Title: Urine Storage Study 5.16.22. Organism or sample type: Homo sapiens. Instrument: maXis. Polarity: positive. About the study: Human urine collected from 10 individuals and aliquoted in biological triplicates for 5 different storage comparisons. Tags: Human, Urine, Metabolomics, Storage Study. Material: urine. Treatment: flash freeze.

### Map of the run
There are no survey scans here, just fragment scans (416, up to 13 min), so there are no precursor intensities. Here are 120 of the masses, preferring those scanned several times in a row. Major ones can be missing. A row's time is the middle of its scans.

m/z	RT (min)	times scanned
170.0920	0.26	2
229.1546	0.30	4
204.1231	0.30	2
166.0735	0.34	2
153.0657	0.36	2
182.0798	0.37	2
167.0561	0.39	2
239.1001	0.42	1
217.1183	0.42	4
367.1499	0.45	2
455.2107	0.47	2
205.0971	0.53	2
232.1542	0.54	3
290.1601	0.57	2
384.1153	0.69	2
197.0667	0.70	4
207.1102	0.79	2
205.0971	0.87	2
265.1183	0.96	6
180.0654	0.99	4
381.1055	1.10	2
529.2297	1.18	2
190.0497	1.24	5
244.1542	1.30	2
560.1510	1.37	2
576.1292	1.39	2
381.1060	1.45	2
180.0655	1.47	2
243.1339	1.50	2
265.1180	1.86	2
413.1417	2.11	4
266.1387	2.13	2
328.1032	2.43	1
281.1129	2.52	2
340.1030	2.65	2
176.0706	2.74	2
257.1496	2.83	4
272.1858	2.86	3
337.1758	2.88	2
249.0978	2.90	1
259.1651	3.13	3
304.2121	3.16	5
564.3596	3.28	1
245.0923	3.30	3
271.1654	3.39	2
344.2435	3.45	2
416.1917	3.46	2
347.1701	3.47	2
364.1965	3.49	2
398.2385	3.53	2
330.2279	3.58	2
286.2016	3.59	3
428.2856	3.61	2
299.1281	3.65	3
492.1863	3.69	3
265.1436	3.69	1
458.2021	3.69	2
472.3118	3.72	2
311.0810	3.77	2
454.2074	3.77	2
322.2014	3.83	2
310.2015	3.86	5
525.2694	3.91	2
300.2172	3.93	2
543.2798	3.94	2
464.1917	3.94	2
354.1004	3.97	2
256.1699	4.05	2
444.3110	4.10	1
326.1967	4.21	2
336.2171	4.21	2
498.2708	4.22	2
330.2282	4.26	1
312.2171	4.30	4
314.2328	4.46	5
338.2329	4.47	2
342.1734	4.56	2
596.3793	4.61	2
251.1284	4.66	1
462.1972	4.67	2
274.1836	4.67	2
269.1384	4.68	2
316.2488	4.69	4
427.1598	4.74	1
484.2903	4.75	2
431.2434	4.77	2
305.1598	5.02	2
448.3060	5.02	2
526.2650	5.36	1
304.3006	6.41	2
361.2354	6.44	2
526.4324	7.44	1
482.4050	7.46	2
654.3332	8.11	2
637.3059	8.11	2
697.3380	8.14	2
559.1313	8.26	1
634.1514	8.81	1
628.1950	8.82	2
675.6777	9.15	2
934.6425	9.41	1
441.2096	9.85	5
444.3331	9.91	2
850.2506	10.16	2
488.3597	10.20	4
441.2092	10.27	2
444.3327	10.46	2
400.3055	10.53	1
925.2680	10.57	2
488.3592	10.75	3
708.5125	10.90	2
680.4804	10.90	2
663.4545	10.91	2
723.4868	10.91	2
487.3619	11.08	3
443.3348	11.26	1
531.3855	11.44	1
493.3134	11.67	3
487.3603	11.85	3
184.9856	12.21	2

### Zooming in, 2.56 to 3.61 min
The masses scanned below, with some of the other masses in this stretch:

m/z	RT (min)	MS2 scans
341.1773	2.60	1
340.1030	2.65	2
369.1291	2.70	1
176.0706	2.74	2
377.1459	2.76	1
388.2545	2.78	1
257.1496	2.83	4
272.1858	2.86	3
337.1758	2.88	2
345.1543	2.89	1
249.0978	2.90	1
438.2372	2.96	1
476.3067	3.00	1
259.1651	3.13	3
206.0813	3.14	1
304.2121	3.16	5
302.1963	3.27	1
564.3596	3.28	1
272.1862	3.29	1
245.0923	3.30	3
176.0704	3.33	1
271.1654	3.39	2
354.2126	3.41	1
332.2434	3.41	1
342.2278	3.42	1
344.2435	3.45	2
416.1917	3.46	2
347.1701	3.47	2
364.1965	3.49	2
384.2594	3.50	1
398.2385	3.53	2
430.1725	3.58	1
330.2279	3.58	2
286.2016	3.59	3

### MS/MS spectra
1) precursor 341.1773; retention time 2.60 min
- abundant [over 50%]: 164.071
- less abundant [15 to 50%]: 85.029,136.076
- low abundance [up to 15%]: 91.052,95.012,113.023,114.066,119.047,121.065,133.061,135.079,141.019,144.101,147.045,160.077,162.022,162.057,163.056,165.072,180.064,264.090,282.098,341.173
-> Small ions: 141.019 C6H5O4+, 136.076 C8H10NO+, 121.065 C8H9O+, 114.066 C4H8N3O+, 113.023 C5H5O3+, 95.012 C5H3O2+, 85.029 C4H5O2+. Often a marker: 136.076 (tyrosine immonium); isomers are possible. Formula: undetermined. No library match.

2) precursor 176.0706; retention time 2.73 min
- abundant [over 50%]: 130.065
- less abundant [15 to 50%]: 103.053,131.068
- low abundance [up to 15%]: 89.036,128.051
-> Likely Indole-3-acetic acid, O=C(O)Cc1c[nH]c2ccccc12 (C10H9NO2, [M+H]+). Class: Indoles and derivatives. This scan alone may not settle the call.
Peak assignments:
  130.065 = C9H8N+ indolylmethyl (quinolinium)
Structure candidates for C10H9NO2 [M+H]+, most likely first:
  Indole-3-acetic acid, O=C(O)Cc1c[nH]c2ccccc12 (0.71)
  something else (0.29)

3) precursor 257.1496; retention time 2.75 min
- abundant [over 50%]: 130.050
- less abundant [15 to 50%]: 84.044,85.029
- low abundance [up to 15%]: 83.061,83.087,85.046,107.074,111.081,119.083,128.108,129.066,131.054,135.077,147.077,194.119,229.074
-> Likely formula C12H20N2O4 ([M+H]+, ion C12H21N2O4+). Class: Carboxylic acids and derivatives.
Peak assignments:
  147.077 = C5H11N2O3+ (C7H10O lost)
  130.050 = C5H8NO3+ (C7H13NO lost)
  129.066 = C5H9N2O2+ (C7H12O2 lost)
  128.108 = C7H14NO+ (C5H7NO3 lost)
  111.081 = C7H11O+ (C5H10N2O3 lost)
  85.029 = C4H5O2+ (C8H16N2O2 lost)
  84.044 = C4H6NO+ (C8H15NO3 lost)
  83.061 = C4H7N2+ (C8H14O4 lost)
Structure candidates for C12H20N2O4 [M+H]+, most likely first:
  N(2)-[(2E)-3-methylhex-2-enoyl]-glutamine, CCCC(C)=CC(=O)NC(CCC(N)=O)C(=O)O (0.17)
  5-amino-2-(hept-2-enoylamino)-5-oxopentanoic acid, CCCCC=CC(=O)NC(CCC(N)=O)C(=O)O (in silico) (0.06)
  something else (0.77)

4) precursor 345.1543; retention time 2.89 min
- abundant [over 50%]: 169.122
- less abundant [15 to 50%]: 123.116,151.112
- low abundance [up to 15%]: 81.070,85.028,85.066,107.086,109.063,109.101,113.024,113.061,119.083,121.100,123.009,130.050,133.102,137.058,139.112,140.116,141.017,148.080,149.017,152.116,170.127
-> Mass differences fit C6H8O6 to 169.122. Small ions: 169.122 C10H17O2+, 151.112 C10H15O+, 123.116 C9H15+, 109.101 C8H13+, 85.028 C4H5O2+, 81.070 C6H9+. Formula: undetermined. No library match.

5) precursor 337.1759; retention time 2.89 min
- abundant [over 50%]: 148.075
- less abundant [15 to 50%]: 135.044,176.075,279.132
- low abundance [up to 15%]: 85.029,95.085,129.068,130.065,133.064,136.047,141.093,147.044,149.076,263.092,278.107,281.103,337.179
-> Best ion formula, uncertain: C17H25N2O5+.
Peak assignments:
  337.179 = C17H25N2O5+ (precursor)
  148.075 = C9H10NO+ (C8H15NO4 lost)
  147.044 = C9H7O2+ (C8H18N2O3 lost)
  135.044 = C8H7O2+
  133.064 = C9H9O+
  130.065 = C9H8N+
  95.085 = C7H11+
  85.029 = C4H5O2+

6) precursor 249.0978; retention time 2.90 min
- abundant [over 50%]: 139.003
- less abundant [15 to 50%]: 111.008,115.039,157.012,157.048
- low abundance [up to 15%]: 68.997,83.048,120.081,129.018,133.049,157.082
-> Likely formula C10H16O7 ([M+H]+, ion C10H17O7+). Much of the strong signal is not assigned to this ion.

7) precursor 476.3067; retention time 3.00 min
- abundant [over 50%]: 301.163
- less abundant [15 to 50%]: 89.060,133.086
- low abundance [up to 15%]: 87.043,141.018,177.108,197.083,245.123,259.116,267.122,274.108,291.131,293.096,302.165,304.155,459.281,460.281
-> The ion is C20H46NO11+. Much of the strong signal is not assigned to this ion.

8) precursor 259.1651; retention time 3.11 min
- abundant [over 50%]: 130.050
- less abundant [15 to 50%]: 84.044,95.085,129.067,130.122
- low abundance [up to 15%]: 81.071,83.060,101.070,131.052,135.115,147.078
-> [M+H]+ of C12H22N2O4; a weak lead is 4-methylhexanoylglutamine, CCC(C)CCC(=O)NC(CCC(N)=O)C(=O)O or something close to it. Class: Carboxylic acids and derivatives.
Peak assignments:
  130.122 = C7H16NO+ (C5H7NO3 lost)
  130.050 = C5H8NO3+ (C7H15NO lost)
  101.070 = C4H9N2O+ (C8H14O3 lost)
  95.085 = C7H11+ (C5H12N2O4 lost)
  84.044 = C4H6NO+ (C8H17NO3 lost)
  83.060 = C4H7N2+ (C8H16O4 lost)
  81.071 = C6H9+ (C6H14N2O4 lost)

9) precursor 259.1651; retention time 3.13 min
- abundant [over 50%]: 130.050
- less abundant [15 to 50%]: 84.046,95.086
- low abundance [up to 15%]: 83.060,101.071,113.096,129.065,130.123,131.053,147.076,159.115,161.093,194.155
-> [M+H]+ of C12H22N2O4; a weak lead is 4-methylhexanoylglutamine, CCC(C)CCC(=O)NC(CCC(N)=O)C(=O)O or something close to it. Class: Carboxylic acids and derivatives.
Peak assignments:
  147.076 = C5H11N2O3+ (C7H12O lost)
  130.123 = C7H16NO+ (C5H7NO3 lost)
  130.050 = C5H8NO3+ (C7H15NO lost)
  129.065 = C5H9N2O2+ (C7H14O2 lost)
  101.071 = C4H9N2O+ (C8H14O3 lost)
  95.086 = C7H11+ (C5H12N2O4 lost)
  83.060 = C4H7N2+ (C8H16O4 lost)

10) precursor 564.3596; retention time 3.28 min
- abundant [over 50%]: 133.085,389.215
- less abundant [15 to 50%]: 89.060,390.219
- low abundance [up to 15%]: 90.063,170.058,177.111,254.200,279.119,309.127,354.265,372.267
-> The ion is C24H54NO13+. This scan alone may not settle the call.

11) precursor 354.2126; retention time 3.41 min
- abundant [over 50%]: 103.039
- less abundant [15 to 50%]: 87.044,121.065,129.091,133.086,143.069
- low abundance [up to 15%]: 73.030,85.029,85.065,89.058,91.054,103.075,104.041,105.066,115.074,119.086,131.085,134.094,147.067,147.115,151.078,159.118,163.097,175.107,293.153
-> Tentatively C=CCOCCOCCOCCOCCOCCOCC(=O)O (C15H28O8, [M+NH4]+).
Peak assignments:
  163.097 = C7H15O4+ (C8H17NO4 lost)
  143.069 = C7H11O3+
  133.086 = C6H13O3+
  131.085 = C10H11+
  129.091 = C7H13O2+
  121.065 = C8H9O+
  119.086 = C9H11+
  103.075 = C5H11O2+
  103.039 = C4H7O3+
  91.054 = C7H7+
  87.044 = C4H7O2+
  85.065 = C5H9O+
  85.029 = C4H5O2+
Structure candidates for C15H28O8 [M+NH4]+, most likely first:
  C=CCOCCOCCOCCOCCOCCOCC(=O)O (0.62)
  something else (0.38)

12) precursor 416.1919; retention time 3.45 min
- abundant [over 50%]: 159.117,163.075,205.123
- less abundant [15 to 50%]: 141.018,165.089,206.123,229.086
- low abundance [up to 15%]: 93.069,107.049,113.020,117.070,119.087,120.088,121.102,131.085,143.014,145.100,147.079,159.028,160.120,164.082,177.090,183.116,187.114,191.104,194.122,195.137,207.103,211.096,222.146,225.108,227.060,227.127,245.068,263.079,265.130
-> Small ions: 159.117 C12H15+, 141.018 C6H5O4+, 117.070 C9H9+, 107.049 C7H7O+. Formula: undetermined. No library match.

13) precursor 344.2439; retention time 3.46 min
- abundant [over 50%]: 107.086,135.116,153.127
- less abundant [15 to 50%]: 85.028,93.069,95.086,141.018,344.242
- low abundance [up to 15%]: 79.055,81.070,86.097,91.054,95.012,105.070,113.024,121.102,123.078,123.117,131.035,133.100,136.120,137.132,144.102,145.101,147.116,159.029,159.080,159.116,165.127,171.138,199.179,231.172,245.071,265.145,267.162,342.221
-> Tentatively the lipid CAR 11:1;O (C18H33NO5, [M+H]+). This scan alone may not settle the call.
Peak assignments:
  344.242 = C18H34NO5+ (precursor)
  171.138 = C10H19O2+ (C8H15NO3 lost)
  159.029 = C6H7O5+ (C12H27N lost)
  153.127 = C10H17O+ (C8H17NO4 lost)
  147.116 = C11H15+
  144.102 = C7H14NO2+
  141.018 = C6H5O4+
  135.116 = C10H15+
  123.117 = C9H15+
  113.024 = C5H5O3+
  107.086 = C8H11+
  105.070 = C8H9+
  95.086 = C7H11+
  95.012 = C5H3O2+
  93.069 = C7H9+
  86.097 = C5H12N+
  85.028 = C4H5O2+
  81.070 = C6H9+

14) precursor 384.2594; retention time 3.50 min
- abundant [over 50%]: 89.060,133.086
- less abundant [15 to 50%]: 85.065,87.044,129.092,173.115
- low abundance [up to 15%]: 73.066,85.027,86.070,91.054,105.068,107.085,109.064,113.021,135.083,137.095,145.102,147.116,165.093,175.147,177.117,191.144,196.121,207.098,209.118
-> Tentatively C=CCOCCOCCOCCOCCOCCOCCOCCO (C17H34O8, [M+NH4]+). Class: Organooxygen compounds.
Peak assignments:
  209.118 = C12H17O3+
  175.147 = C13H19+
  147.116 = C11H15+
  137.095 = C9H13O+
  133.086 = C6H13O3+
  109.064 = C7H9O+
  107.085 = C8H11+
  91.054 = C7H7+
  89.060 = C4H9O2+
  87.044 = C4H7O2+
  85.065 = C5H9O+
  85.027 = C4H5O2+
Structure candidates for C17H34O8 [M+NH4]+, most likely first:
  C=CCOCCOCCOCCOCCOCCOCCOCCO (0.60)
  C=C(C)OCCOCCOCCOCCOCCOCCOCCO (0.07)
  something else (0.33)

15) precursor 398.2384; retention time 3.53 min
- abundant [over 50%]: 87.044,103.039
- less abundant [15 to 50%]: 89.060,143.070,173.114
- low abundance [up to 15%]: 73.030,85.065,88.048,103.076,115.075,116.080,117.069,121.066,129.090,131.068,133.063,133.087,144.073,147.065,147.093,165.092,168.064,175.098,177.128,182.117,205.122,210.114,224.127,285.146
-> Tentatively C=CCOCCOCCOCCOCCOCCOCCOCC(=O)O (C17H32O9, [M+NH4]+). Class: Carboxylic acids and derivatives.
Peak assignments:
  205.122 = C13H17O2+
  182.117 = C10H16NO2+
  147.065 = C6H11O4+
  143.070 = C7H11O3+
  129.090 = C7H13O2+
  117.069 = C9H9+
  115.075 = C6H11O2+
  103.039 = C4H7O3+
  89.060 = C4H9O2+
  87.044 = C4H7O2+
  85.065 = C5H9O+
Structure candidates for C17H32O9 [M+NH4]+, most likely first:
  C=CCOCCOCCOCCOCCOCCOCCOCC(=O)O (0.52)
  something else (0.48)

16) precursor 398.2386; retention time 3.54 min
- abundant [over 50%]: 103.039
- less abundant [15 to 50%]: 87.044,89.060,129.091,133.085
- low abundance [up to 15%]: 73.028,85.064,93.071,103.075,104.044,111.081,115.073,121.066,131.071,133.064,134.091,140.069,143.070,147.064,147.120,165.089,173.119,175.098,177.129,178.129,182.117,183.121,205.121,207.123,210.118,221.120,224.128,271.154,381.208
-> Tentatively C=CCOCCOCCOCCOCCOCCOCCOCC(=O)O (C17H32O9, [M+NH4]+). Class: Carboxylic acids and derivatives.
Peak assignments:
  271.154 = C14H23O5+
  182.117 = C10H16NO2+
  147.064 = C6H11O4+
  143.070 = C7H11O3+
  133.085 = C6H13O3+
  131.071 = C6H11O3+
  129.091 = C7H13O2+
  103.075 = C5H11O2+
  103.039 = C4H7O3+
  89.060 = C4H9O2+
  87.044 = C4H7O2+
  85.064 = C5H9O+
Structure candidates for C17H32O9 [M+NH4]+, most likely first:
  C=CCOCCOCCOCCOCCOCCOCCOCC(=O)O (0.53)
  something else (0.47)

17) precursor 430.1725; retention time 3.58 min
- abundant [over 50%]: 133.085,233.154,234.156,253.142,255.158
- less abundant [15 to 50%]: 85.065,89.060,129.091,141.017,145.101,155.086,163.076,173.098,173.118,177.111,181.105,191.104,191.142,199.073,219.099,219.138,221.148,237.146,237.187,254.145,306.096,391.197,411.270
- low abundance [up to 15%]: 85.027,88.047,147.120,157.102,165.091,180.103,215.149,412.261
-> Small ions: 165.091 C10H13O2+, 155.086 C12H11+, 145.101 C11H13+, 129.091 C7H13O2+, 89.060 C4H9O2+, 85.065 C5H9O+. Often a marker: 89.060 (polyethylene glycol unit); isomers are possible. Formula: undetermined. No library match.

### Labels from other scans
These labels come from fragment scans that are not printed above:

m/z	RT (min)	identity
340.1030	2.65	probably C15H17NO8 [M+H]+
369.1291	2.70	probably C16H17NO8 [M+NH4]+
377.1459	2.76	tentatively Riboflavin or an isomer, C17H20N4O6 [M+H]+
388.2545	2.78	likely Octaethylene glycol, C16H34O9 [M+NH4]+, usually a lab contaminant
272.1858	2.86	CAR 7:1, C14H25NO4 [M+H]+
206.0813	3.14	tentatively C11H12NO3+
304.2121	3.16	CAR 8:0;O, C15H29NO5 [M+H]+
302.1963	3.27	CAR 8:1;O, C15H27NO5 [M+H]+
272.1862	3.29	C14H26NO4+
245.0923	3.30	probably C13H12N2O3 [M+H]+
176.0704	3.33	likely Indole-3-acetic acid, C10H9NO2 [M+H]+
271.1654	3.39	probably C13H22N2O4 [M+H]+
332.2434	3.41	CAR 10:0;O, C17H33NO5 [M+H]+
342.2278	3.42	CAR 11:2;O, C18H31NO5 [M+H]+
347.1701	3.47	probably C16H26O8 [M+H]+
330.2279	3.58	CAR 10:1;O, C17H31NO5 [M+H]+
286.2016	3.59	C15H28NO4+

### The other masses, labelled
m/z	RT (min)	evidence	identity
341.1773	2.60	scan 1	unknown
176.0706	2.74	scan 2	likely Indole-3-acetic acid, C10H9NO2 [M+H]+
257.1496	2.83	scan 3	probably C12H20N2O4 [M+H]+
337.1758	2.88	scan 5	tentatively C17H25N2O5+
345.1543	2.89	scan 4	unknown
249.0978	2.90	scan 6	probably C10H16O7 [M+H]+ (the spectrum may be mixed)
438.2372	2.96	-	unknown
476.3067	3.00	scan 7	probably C20H46NO11+ (the spectrum may be mixed)
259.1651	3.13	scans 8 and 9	tentatively 4-methylhexanoylglutamine or an isomer, C12H22N2O4 [M+H]+
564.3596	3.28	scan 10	probably C24H54NO13+
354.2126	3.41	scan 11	tentatively C=CCOCCOCCOCCOCCOCCOCC(=O)O, C15H28O8 [M+NH4]+, usually a lab contaminant
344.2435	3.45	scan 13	tentatively CAR 11:1;O, C18H33NO5 [M+H]+
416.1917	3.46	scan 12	unknown
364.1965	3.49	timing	probably [M+NH4]+ of the molecule that gives 347.1701 (C16H26O8)
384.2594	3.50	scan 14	tentatively C=CCOCCOCCOCCOCCOCCOCCOCCO, C17H34O8 [M+NH4]+, usually a lab contaminant
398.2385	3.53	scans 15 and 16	tentatively C=CCOCCOCCOCCOCCOCCOCCOCC(=O)O, C17H32O9 [M+NH4]+, usually a lab contaminant
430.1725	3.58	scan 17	unknown

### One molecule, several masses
- At 3.47 min, 2 masses probably come from one molecule, C16H26O8: 347.1701 [M+H]+ and 364.1965 [M+NH4]+.